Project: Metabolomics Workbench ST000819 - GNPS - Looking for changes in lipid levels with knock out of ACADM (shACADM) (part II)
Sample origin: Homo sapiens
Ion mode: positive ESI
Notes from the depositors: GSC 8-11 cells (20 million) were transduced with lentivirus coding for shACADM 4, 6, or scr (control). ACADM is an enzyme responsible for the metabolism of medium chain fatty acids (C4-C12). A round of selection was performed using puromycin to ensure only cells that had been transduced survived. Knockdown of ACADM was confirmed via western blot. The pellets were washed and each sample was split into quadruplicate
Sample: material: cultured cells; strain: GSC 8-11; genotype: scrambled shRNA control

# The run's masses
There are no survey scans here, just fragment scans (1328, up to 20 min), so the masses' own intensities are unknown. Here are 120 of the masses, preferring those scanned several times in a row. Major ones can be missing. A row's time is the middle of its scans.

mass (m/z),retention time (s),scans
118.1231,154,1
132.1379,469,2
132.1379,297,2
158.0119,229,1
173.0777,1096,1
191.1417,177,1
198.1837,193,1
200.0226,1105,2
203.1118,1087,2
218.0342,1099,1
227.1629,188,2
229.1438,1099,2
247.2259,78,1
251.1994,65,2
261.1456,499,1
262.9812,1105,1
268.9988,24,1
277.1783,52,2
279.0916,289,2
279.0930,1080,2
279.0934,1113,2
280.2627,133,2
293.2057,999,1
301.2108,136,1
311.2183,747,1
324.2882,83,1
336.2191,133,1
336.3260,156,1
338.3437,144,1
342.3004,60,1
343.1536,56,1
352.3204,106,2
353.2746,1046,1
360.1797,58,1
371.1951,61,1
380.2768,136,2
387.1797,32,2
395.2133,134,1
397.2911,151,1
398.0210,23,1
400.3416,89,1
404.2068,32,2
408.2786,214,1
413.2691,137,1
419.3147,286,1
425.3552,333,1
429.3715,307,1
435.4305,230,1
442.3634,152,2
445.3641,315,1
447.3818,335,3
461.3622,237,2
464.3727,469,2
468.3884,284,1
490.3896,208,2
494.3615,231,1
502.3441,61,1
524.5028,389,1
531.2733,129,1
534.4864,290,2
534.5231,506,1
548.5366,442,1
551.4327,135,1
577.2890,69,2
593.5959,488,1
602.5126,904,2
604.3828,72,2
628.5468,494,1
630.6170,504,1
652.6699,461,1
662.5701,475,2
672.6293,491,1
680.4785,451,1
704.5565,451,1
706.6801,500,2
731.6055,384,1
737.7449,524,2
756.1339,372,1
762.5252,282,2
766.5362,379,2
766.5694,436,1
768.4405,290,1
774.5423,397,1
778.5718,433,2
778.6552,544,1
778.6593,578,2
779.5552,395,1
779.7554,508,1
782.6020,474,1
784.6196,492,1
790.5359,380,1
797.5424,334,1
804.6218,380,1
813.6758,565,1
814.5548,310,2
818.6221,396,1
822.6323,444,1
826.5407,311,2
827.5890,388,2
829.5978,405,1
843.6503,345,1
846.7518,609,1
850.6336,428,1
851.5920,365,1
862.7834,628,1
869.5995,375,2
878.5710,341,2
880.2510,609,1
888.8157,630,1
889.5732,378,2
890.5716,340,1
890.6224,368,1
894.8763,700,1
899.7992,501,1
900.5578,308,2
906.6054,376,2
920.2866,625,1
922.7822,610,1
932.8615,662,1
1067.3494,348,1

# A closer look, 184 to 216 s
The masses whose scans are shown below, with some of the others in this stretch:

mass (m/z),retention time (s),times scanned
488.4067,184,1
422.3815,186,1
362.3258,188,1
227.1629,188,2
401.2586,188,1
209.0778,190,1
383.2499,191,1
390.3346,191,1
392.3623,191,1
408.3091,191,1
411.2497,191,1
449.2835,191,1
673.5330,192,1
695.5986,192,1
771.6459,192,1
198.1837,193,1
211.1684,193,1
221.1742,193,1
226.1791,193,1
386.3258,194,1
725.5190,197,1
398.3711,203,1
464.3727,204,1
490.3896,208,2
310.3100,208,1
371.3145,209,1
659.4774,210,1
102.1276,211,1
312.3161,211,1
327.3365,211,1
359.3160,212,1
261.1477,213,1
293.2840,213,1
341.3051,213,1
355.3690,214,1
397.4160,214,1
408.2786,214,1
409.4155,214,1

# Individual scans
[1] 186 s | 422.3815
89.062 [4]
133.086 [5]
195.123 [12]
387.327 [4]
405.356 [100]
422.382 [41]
[M+NH4]+ of C23H48O5; a weak lead is 2-[2-[2-(2-pentadecoxyethoxy)ethoxy]ethoxy]ethanol, CCCCCCCCCCCCCCCOCCOCCOCCOCCO or something close to it. Class: Organooxygen compounds.
Peak formulas, by exact mass:
- 422.382: precursor
- 405.356: C23H49O5+ (NH3 lost)
- 195.123: C8H19O5+

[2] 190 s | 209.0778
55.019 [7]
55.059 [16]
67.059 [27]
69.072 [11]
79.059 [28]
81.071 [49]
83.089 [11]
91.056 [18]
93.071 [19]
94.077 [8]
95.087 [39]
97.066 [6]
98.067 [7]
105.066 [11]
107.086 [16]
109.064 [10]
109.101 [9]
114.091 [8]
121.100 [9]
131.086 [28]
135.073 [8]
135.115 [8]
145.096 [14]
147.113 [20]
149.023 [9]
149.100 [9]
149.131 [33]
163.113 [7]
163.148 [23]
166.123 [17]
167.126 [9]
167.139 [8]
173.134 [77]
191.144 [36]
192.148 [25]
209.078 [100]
Tentative composition C9H14NaO4+.

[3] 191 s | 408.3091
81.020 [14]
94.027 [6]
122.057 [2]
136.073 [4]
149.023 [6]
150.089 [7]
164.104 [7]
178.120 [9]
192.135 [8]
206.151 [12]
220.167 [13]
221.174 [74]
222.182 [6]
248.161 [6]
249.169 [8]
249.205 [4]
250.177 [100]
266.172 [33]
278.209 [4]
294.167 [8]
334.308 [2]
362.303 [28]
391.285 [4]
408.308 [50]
Ion formula C24H42NO4+; adduct and structure open. Class: Benzene and substituted derivatives. A better scan would help confirm this.
Peak formulas, by exact mass:
- 408.308: precursor
- 391.285: C24H39O4+ (NH3 lost)
- 362.303: C23H40NO2+ (CH2O2 lost)
- 294.167: C16H24NO4+
- 221.174: C11H25O4+
- 149.023: C8H5O3+

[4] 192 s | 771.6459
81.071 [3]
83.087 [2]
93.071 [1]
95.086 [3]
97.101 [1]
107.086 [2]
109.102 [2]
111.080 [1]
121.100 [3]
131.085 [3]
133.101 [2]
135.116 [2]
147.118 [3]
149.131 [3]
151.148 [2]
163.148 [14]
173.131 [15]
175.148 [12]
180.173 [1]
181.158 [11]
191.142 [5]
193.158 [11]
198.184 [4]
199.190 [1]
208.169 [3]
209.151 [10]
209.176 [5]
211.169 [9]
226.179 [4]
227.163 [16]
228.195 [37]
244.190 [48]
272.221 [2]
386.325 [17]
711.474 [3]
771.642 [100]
Small ions: 163.148 C12H19+, 147.118 C11H15+, 131.085 C10H11+, 95.086 C7H11+. No confident formula. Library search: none.

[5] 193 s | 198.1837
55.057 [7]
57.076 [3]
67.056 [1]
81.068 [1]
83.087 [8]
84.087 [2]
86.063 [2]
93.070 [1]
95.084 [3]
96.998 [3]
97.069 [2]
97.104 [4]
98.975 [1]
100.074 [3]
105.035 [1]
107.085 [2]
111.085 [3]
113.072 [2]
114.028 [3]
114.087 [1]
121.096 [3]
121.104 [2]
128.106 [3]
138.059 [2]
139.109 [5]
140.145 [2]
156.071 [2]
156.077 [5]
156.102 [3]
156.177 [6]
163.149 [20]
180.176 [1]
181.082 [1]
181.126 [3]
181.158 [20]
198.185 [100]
Mass differences fit NH3 to 181.158. No confident formula. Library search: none.

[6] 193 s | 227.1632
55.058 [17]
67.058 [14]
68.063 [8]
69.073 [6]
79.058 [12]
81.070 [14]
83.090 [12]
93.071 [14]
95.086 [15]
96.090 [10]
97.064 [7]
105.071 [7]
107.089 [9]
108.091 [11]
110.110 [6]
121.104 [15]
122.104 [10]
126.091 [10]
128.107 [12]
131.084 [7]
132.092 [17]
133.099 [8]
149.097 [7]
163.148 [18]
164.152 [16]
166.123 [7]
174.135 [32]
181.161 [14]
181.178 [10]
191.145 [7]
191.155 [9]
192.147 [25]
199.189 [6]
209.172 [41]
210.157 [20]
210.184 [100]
Ion formula C13H23O3+; adduct and structure open. Another ion of the same compound would help confirm this.

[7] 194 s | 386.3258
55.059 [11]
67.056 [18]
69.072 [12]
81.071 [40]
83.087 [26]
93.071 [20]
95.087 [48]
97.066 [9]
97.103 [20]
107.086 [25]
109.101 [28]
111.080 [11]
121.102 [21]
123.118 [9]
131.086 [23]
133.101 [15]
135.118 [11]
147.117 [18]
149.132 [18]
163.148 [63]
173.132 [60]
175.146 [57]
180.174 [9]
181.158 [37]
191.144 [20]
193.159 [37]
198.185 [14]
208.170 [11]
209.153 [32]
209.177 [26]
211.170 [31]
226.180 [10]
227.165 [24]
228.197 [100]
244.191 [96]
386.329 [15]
Tentative composition C22H44NO4+. A better scan would help confirm this.
Peak formulas, by exact mass:
- 386.329: precursor
- 244.191: C13H26NO3+
- 228.197: C13H26NO2+
- 227.165: C13H23O3+
- 226.180: C13H24NO2+
- 211.170: C13H23O2+
- 209.153: C13H21O2+
- 208.170: C13H22NO+
- 198.185: C12H24NO+
- 193.159: C13H21O+
- 191.144: C13H19O+
- 181.158: C12H21O+
- 180.174: C12H22N+
- 173.132: C13H17+
- 163.148: C12H19+
- 149.132: C11H17+
- 147.117: C11H15+
- 135.118: C10H15+
- 133.101: C10H13+
- 131.086: C10H11+
- 123.118: C9H15+
- 121.102: C9H13+
- 111.080: C7H11O+
- 109.101: C8H13+
- 107.086: C8H11+
- 97.066: C6H9O+
- 95.087: C7H11+
- 93.071: C7H9+

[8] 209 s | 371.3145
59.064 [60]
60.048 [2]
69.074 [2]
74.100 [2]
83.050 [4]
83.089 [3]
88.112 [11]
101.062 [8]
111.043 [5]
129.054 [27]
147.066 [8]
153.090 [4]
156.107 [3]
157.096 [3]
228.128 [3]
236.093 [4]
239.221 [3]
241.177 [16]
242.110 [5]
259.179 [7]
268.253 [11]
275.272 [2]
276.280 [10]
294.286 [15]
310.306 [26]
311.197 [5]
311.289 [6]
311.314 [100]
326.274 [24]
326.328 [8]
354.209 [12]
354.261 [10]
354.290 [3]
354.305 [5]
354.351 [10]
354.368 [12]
Tentative composition C22H43O4+. A better scan would help confirm this.

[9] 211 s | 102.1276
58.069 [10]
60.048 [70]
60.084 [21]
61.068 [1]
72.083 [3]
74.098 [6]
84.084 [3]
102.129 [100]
Tentative composition C6H16N+.

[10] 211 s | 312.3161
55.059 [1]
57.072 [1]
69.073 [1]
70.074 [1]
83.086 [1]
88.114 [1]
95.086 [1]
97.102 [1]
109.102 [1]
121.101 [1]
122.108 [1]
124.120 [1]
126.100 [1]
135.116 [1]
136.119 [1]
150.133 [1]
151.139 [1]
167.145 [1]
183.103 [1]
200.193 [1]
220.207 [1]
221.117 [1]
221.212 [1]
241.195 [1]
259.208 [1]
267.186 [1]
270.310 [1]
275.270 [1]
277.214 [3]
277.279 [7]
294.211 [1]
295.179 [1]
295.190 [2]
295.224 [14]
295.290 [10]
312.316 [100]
Tentative composition C20H40NO+. What was isolated is the M+2 isotope of that ion.

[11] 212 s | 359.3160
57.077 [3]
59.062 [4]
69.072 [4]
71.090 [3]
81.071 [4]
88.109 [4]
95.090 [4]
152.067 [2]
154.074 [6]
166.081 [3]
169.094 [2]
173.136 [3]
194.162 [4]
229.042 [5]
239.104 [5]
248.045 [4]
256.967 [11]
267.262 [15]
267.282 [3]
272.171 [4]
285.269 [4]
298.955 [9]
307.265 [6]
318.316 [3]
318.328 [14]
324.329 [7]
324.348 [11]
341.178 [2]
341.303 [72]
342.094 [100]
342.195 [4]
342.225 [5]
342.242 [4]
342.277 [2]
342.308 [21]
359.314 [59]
Tentative composition C21H43O4+.

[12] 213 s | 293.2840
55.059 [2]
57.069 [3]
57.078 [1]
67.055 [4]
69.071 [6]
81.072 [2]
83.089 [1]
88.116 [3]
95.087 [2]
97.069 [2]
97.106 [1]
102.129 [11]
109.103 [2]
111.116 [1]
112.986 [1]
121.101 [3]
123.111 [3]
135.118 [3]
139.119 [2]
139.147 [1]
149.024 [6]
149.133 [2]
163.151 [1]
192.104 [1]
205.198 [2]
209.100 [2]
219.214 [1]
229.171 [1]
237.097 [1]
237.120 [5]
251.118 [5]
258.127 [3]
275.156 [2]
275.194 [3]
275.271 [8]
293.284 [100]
Tentative composition C20H37O+.

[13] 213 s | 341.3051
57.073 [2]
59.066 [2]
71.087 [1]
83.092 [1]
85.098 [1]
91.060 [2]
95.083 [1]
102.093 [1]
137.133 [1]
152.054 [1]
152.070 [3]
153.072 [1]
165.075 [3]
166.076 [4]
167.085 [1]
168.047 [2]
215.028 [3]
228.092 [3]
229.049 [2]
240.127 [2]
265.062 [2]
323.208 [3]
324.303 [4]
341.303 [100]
Small ions: 137.133 C10H17+, 71.087 C5H11+. No confident formula. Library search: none.

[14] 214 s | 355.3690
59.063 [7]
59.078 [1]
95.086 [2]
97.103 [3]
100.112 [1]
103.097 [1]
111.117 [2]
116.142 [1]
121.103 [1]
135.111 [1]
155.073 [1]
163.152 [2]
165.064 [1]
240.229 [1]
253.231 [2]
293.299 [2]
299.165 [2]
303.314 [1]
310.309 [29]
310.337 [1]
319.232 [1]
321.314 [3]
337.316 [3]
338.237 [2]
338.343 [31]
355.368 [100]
Tentative composition C22H47N2O+. A better scan would help confirm this.
Peak formulas, by exact mass:
- 355.368: precursor
- 338.343: C22H44NO+ (NH3 lost)
- 310.309: C20H40NO+ (C2H7N lost)
- 111.117: C8H15+
- 100.112: C6H14N+
- 95.086: C7H11+
Candidates for C22H46N2O [M+H]+, with the chance of each:
- N-[2-(dimethylamino)ethyl]octadecanamide, CCCCCCCCCCCCCCCCCC(=O)NCCN(C)C, p=0.24
- N-[2-(dimethylamino)ethyl]-16-methylheptadecanamide, CC(C)CCCCCCCCCCCCCCC(=O)NCCN(C)C, p=0.07
- N-[3-(dimethylamino)propyl]heptadecanamide, CCCCCCCCCCCCCCCCC(=O)NCCCN(C)C, p=0.03
- something else, p=0.66

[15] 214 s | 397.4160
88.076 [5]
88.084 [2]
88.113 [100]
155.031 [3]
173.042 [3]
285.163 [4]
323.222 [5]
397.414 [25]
Tentative composition C25H53N2O+.
Peak formulas, by exact mass:
- 397.414: precursor
- 88.113: C5H14N+
- 88.076: C4H10NO+

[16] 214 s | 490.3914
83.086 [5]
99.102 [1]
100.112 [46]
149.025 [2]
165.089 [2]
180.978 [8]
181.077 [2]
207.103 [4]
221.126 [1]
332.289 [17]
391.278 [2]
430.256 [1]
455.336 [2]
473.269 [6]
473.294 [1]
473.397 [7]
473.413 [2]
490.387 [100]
Tentative composition C30H52NO4+. Class: Steroids and steroid derivatives. A better scan would help confirm this.
Peak formulas, by exact mass:
- 490.387: precursor
- 100.112: C6H14N+
- 83.086: C6H11+
Candidates for C30H51NO4 [M+H]+, with the chance of each:
- CC(CCC(=O)NC1CCCCC1)C1CCC2C3C(O)CC4CC(O)CCC4(C)C3CC(O)C12C, p=0.06
- CCCCCCNC(=O)CCC(C)C1CCC2C3C(O)CC4CC(O)CCC4(C)C3CC(=O)C12C (in silico), p=0.03
- CC(CCC(=O)NC1CCCCC1)C1CCC2C3C(O)C(O)C4CC(O)CCC4(C)C3CCC12C (in silico), p=0.03
- something else, p=0.88

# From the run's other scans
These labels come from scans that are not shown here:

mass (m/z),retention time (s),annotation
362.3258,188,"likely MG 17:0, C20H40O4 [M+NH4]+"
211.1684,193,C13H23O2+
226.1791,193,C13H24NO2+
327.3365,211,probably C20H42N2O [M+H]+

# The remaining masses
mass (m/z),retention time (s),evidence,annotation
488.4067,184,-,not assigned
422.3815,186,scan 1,"tentatively 2-[2-[2-(2-pentadecoxyethoxy)ethoxy]ethoxy]ethanol or an isomer, C23H48O5 [M+NH4]+, usually a lab contaminant"
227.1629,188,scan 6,probably C13H23O3+
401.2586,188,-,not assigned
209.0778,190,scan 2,tentatively C9H14NaO4+
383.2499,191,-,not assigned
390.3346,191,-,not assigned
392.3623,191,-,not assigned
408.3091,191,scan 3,probably C24H42NO4+
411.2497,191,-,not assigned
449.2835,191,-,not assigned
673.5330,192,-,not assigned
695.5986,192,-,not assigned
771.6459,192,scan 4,not assigned
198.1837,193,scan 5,not assigned
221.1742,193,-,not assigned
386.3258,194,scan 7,tentatively C22H44NO4+
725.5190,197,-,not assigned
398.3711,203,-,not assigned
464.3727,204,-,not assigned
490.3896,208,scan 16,tentatively C30H52NO4+
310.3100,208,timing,probably [M+H-NH3]+ of the molecule that gives 327.3365 (C20H42N2O)
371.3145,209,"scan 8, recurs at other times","tentatively C22H43O4+ (perhaps background, or a peak's tail)"
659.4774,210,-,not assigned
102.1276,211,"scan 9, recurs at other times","tentatively C6H16N+ (perhaps background, or a peak's tail)"
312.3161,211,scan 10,perhaps an isotope peak of C20H40NO+
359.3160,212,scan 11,tentatively C21H43O4+
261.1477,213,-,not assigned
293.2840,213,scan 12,tentatively C20H37O+
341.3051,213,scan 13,not assigned
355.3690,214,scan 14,tentatively C22H47N2O+
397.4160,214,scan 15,tentatively C25H53N2O+
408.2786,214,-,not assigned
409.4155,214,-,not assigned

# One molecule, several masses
- At 211 s, 2 masses probably come from one molecule, C20H42N2O: 327.3365 [M+H]+ and 310.3100 [M+H-NH3]+.